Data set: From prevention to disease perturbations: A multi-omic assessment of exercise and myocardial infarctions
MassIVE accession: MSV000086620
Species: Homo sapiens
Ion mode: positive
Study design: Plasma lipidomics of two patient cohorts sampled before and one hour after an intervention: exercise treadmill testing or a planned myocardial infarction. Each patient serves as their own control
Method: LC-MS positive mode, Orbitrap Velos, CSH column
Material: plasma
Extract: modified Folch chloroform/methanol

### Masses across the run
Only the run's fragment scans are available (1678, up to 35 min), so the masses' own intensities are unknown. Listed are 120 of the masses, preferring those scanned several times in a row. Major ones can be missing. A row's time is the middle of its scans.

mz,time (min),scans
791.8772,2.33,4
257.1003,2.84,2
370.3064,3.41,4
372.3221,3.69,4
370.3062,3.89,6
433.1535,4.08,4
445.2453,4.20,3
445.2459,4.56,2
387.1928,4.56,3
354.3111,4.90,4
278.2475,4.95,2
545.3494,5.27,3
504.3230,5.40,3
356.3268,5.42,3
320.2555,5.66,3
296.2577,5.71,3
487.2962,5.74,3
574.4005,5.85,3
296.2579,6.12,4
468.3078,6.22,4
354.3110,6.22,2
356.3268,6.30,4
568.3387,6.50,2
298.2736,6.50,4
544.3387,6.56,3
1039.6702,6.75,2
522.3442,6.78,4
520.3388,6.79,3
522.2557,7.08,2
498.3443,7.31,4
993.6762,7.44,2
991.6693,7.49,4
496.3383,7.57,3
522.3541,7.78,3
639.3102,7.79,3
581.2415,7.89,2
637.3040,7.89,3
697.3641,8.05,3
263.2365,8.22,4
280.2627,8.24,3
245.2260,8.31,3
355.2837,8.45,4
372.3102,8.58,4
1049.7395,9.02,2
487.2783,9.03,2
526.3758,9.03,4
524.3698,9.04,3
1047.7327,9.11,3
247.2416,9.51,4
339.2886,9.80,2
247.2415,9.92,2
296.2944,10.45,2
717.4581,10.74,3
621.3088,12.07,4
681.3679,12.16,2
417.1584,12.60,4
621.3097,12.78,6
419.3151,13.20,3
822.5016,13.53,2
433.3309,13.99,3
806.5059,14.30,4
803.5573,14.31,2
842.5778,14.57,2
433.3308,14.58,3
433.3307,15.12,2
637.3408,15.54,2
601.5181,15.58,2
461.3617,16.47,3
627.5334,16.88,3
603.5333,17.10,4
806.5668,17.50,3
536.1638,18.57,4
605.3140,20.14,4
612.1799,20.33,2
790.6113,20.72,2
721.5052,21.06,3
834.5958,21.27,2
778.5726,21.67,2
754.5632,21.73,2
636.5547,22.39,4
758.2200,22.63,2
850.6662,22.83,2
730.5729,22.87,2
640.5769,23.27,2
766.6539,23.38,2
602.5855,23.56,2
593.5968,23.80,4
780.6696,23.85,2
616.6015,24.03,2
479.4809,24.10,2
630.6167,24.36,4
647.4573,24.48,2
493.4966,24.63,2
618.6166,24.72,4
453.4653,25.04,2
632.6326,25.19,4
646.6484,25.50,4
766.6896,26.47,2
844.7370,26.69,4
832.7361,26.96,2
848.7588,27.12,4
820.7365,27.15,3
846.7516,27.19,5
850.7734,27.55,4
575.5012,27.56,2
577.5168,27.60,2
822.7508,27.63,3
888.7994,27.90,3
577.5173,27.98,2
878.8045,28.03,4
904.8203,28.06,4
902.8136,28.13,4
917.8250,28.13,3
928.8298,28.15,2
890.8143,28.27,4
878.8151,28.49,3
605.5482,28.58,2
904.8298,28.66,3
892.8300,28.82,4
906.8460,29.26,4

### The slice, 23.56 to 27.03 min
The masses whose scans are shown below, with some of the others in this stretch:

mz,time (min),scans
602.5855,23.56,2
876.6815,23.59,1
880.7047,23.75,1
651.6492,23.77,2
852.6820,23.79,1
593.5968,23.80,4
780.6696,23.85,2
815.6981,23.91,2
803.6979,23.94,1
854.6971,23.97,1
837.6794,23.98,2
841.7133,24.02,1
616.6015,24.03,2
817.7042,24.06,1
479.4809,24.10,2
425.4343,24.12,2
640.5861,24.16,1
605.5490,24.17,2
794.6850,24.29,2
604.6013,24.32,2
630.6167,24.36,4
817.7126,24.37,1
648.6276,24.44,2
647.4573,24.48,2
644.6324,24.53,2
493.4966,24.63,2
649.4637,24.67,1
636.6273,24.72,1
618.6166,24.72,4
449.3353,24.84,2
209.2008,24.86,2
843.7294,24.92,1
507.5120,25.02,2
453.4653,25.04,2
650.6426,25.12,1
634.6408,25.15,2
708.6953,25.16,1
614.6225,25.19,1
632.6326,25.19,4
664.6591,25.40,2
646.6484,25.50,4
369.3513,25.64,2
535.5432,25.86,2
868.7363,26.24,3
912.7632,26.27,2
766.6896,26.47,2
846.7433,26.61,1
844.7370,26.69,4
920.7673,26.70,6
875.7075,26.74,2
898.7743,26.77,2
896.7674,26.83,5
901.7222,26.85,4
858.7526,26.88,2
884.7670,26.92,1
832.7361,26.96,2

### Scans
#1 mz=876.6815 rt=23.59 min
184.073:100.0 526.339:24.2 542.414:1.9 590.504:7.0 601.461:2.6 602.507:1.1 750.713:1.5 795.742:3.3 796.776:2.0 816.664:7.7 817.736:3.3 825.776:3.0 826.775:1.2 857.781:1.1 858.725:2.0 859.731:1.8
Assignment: Level 3: PC O-44:6 | C52H94NO7P | [M+H]+. Sum composition; the individual chains are not resolved.
Assigned peaks:
184.073 = C5H15NO4P+
816.664 = C50H91NO5P+ (C2H4O2 lost)

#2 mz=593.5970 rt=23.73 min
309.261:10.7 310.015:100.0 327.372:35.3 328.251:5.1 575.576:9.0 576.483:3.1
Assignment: Best ion formula, uncertain: C38H77N2O2+. A better scan would help confirm this. Much of the strong signal is not assigned to this ion.

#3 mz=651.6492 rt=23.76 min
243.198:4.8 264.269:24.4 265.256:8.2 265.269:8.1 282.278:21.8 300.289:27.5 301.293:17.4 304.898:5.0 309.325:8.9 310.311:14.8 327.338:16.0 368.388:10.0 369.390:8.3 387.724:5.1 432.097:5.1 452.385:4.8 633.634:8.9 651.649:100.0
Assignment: Likely inorganic or metal-containing ion. A better scan would help confirm this.

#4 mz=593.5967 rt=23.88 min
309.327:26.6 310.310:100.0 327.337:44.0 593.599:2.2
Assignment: Likely CCCCCCCCCCCCCCCCCC(=O)NCCNC(=O)CCCCCCCCCCCCCCCCC or a close isomer (C38H76N2O2, [M+H]+). Class: Fatty Acyls.
Assigned peaks:
309.327 = C20H41N2+
310.310 = C20H40NO+
327.337 = C20H43N2O+
593.599 = C38H77N2O2+ (precursor)

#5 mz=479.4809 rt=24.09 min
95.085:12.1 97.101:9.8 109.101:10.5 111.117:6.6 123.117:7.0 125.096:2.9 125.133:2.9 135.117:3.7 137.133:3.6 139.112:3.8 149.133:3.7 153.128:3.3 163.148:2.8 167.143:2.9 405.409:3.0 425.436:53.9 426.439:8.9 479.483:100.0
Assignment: Best ion formula, uncertain: C32H63O2+.
Assigned peaks:
95.085 = C7H11+
97.101 = C7H13+
109.101 = C8H13+
111.117 = C8H15+
123.117 = C9H15+
125.096 = C8H13O+
125.133 = C9H17+
135.117 = C10H15+
137.133 = C10H17+
139.112 = C9H15O+
149.133 = C11H17+
153.128 = C10H17O+
163.148 = C12H19+
167.143 = C11H19O+
405.409 = C28H53O+ (C4H10O lost)
425.436 = C28H57O2+ (C4H6 lost)
479.483 = C32H63O2+ (precursor)

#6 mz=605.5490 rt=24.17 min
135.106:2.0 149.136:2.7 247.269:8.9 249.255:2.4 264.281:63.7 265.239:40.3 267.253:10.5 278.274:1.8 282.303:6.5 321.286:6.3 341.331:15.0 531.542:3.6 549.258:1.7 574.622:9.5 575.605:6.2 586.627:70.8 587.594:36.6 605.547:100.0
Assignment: The ion is C39H73O4+. A better scan would help confirm this.

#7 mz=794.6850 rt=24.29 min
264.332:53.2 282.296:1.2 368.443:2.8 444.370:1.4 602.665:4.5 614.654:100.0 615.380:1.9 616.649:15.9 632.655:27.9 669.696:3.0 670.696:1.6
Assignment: The ion is C48H92NO7+. A better scan would help confirm this.

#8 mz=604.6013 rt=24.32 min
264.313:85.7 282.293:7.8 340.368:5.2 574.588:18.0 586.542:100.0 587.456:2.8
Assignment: The ion is C40H78NO2+. A better scan would help confirm this. Much of the strong signal is not assigned to this ion.

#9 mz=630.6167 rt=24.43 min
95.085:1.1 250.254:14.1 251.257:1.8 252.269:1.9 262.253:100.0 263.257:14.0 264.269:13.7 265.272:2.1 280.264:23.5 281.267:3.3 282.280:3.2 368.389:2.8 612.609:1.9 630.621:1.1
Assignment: Tentatively the lipid Cer 42:2;O2 (C42H81NO3, [M+H-H2O]+).
Assigned peaks:
250.254 = C17H32N+
262.253 = C18H32N+
264.269 = C18H34N+
280.264 = C18H34NO+
630.621 = C42H80NO2+ (precursor)

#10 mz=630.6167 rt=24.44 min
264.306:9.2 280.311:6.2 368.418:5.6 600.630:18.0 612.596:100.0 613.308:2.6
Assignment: The ion is C42H80NO2+. A better scan would help confirm this. Much of the strong signal is not assigned to this ion.

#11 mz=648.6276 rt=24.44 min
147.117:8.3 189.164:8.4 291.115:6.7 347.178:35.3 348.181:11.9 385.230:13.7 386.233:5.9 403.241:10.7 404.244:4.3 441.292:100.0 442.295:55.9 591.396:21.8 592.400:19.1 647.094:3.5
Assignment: The ion is C42H82NO3+. A better scan would help confirm this.

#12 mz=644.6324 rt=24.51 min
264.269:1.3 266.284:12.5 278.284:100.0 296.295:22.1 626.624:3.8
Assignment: The ion is C43H82NO2+. Class: Sphingolipids.
Assigned peaks:
266.284 = C18H36N+
278.284 = C19H36N+
296.295 = C19H38NO+

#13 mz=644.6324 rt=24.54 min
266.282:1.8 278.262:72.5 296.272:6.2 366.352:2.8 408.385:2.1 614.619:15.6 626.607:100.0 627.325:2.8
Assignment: The ion is C43H82NO2+. A better scan would help confirm this. Much of the strong signal is not assigned to this ion.

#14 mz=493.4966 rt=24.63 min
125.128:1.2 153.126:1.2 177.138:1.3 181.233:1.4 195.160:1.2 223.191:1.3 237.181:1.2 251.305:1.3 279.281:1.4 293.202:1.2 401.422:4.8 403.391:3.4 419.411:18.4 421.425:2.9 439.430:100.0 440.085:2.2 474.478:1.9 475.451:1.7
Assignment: Best ion formula, uncertain: C33H65O2+. A better scan would help confirm this. Much of the strong signal is not assigned to this ion.

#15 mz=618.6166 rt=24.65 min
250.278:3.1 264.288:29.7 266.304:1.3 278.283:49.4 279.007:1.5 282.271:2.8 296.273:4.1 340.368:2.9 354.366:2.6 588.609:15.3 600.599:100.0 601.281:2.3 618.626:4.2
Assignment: The ion is C41H80NO2+. A better scan would help confirm this.

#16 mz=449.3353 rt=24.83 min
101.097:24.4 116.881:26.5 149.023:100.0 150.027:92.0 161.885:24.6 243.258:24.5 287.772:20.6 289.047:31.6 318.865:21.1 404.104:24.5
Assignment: Best ion formula, uncertain: C26H45N2O4+. A better scan would help confirm this.

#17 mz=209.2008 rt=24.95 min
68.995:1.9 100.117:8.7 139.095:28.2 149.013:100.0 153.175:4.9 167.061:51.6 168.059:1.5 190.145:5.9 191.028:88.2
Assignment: The ion is C13H25N2+. A better scan would help confirm this. Much of the strong signal is not assigned to this ion.

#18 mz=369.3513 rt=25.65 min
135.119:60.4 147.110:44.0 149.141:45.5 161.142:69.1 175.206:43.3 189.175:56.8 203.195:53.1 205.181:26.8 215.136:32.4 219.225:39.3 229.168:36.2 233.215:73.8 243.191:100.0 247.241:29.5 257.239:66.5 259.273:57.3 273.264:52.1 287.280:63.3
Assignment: Best ion formula, uncertain: C27H45+. A better scan would help confirm this. Much of the strong signal is not assigned to this ion.

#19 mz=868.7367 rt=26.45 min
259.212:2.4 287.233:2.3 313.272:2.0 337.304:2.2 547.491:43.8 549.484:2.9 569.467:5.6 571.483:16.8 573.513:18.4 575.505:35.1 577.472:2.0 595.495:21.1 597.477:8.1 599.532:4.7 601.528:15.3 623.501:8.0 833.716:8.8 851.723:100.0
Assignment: Best ion formula, uncertain: C55H98NO6+.

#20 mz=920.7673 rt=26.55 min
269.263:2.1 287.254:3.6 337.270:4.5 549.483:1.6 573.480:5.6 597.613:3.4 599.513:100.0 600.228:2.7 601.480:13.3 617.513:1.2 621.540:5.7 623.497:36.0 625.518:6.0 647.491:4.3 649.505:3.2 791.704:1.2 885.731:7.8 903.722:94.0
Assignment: The ion is C59H102NO6+.

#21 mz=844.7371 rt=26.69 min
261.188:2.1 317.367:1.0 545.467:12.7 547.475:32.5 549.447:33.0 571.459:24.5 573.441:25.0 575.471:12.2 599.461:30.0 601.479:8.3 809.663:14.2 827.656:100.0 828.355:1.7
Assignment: Best ion formula, uncertain: C53H98NO6+. A better scan would help confirm this. Much of the strong signal is not assigned to this ion.

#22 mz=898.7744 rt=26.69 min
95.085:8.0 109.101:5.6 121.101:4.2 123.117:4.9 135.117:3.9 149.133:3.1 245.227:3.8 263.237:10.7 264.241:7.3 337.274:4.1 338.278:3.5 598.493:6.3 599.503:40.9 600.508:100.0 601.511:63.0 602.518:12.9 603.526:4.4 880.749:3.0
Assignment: The ion is C57H102NO6+. What was isolated is the M+2 isotope of that ion.

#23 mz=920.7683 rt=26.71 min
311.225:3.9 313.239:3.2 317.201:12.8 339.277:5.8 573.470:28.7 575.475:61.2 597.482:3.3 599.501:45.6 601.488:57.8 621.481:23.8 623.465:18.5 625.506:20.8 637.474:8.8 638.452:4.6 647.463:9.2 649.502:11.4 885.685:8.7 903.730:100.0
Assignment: The ion is C59H102NO6+.

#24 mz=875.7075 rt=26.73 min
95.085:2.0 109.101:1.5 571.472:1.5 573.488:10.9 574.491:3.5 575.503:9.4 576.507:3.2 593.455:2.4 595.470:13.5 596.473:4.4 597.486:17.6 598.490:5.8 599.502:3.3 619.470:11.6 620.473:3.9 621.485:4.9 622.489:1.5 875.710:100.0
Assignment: Likely formula C55H96O6 ([M+Na]+, ion C55H96NaO6+). Class: Glycerolipids.
Assigned peaks:
95.085 = C7H11+
109.101 = C8H13+
571.472 = C37H63O4+
573.488 = C37H65O4+
619.470 = C39H64NaO4+
875.710 = C55H96NaO6+ (precursor)

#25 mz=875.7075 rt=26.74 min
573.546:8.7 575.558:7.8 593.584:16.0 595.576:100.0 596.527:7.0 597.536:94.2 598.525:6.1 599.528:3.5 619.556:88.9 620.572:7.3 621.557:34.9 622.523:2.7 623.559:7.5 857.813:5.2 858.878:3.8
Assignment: Likely formula C55H96O6 ([M+Na]+, ion C55H96NaO6+). Class: Glycerolipids. A better scan would help confirm this.
Assigned peaks:
573.546 = C35H73O5+
593.584 = C39H77O3+
595.576 = C40H76NaO+
621.557 = C41H74NaO2+

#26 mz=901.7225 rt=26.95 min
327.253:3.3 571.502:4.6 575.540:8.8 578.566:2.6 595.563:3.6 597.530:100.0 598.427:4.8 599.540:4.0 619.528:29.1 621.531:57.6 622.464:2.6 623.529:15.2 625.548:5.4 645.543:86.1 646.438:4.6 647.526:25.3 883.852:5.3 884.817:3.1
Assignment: The ion is C57H98NaO6+. A better scan would help confirm this.

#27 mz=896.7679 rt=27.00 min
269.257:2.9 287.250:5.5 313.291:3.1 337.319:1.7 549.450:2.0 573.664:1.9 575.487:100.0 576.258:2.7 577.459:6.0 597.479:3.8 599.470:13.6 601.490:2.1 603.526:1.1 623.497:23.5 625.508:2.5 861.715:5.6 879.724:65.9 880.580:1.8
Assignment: The ion is C57H102NO6+.

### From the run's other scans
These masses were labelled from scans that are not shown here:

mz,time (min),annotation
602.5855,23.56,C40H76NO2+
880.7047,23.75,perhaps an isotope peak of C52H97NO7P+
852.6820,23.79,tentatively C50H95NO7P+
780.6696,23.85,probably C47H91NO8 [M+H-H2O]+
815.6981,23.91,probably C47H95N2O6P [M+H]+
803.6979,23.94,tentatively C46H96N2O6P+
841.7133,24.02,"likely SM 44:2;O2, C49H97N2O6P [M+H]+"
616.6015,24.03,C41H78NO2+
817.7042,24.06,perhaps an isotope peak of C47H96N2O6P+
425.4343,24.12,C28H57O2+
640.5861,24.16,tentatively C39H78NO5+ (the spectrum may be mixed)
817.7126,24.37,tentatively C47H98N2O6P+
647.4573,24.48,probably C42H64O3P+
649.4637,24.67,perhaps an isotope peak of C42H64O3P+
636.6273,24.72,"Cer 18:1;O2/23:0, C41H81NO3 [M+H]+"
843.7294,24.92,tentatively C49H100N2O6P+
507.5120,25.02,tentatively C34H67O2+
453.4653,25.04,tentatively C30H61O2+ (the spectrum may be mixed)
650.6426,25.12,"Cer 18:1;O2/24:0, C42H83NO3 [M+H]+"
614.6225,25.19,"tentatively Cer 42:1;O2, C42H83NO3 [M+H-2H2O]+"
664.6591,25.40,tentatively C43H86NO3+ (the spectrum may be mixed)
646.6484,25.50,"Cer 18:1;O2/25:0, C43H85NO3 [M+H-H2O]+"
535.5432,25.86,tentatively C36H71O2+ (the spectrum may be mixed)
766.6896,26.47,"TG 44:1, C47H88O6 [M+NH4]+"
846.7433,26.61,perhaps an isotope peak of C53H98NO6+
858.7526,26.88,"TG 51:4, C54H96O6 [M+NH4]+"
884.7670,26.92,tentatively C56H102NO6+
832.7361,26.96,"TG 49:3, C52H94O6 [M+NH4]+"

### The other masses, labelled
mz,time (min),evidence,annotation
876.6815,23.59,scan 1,"PC O-44:6, C52H94NO7P [M+H]+"
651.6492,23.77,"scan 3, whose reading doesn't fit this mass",unknown
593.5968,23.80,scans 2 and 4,"likely CCCCCCCCCCCCCCCCCC(=O)NCCNC(=O)CCCCCCCCCCCCCCCCC or an isomer, C38H76N2O2 [M+H]+, usually a lab contaminant"
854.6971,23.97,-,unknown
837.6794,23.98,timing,probably [M+Na]+ of the molecule that gives 815.6981 (C47H95N2O6P)
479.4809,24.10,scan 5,tentatively C32H63O2+
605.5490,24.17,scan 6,probably C39H73O4+
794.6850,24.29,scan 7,probably C48H92NO7+
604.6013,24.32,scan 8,probably C40H78NO2+ (the spectrum may be mixed)
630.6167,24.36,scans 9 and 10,"tentatively Cer 42:2;O2, C42H81NO3 [M+H-H2O]+"
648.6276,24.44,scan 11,probably C42H82NO3+
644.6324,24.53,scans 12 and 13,C43H82NO2+
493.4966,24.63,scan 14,tentatively C33H65O2+ (the spectrum may be mixed)
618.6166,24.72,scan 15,probably C41H80NO2+
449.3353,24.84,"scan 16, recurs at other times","tentatively C26H45N2O4+ (perhaps background, or a peak's tail)"
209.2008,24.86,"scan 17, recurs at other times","probably C13H25N2+ (the spectrum may be mixed) (perhaps background, or a peak's tail)"
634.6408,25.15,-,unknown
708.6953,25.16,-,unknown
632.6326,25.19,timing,probably [M+H-H2O]+ of the molecule that gives 650.6426 (Cer 18:1;O2/24:0)
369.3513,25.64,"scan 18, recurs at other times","tentatively C27H45+ (the spectrum may be mixed) (perhaps background, or a peak's tail)"
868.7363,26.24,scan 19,tentatively C55H98NO6+
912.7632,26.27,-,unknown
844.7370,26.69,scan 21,tentatively C53H98NO6+ (the spectrum may be mixed)
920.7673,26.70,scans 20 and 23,probably C59H102NO6+
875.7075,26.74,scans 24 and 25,probably C55H96O6 [M+Na]+
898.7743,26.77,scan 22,perhaps an isotope peak of C57H102NO6+
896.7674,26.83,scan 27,probably C57H102NO6+
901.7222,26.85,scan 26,probably C57H98NaO6+

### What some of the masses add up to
- At 23.91 min, 2 masses probably come from one molecule, C47H95N2O6P: 815.6981 [M+H]+ and 837.6794 [M+Na]+.
- At 25.12 min, 2 masses probably come from one molecule, Cer 18:1;O2/24:0 (C42H83NO3): 650.6426 [M+H]+ and 632.6326 [M+H-H2O]+.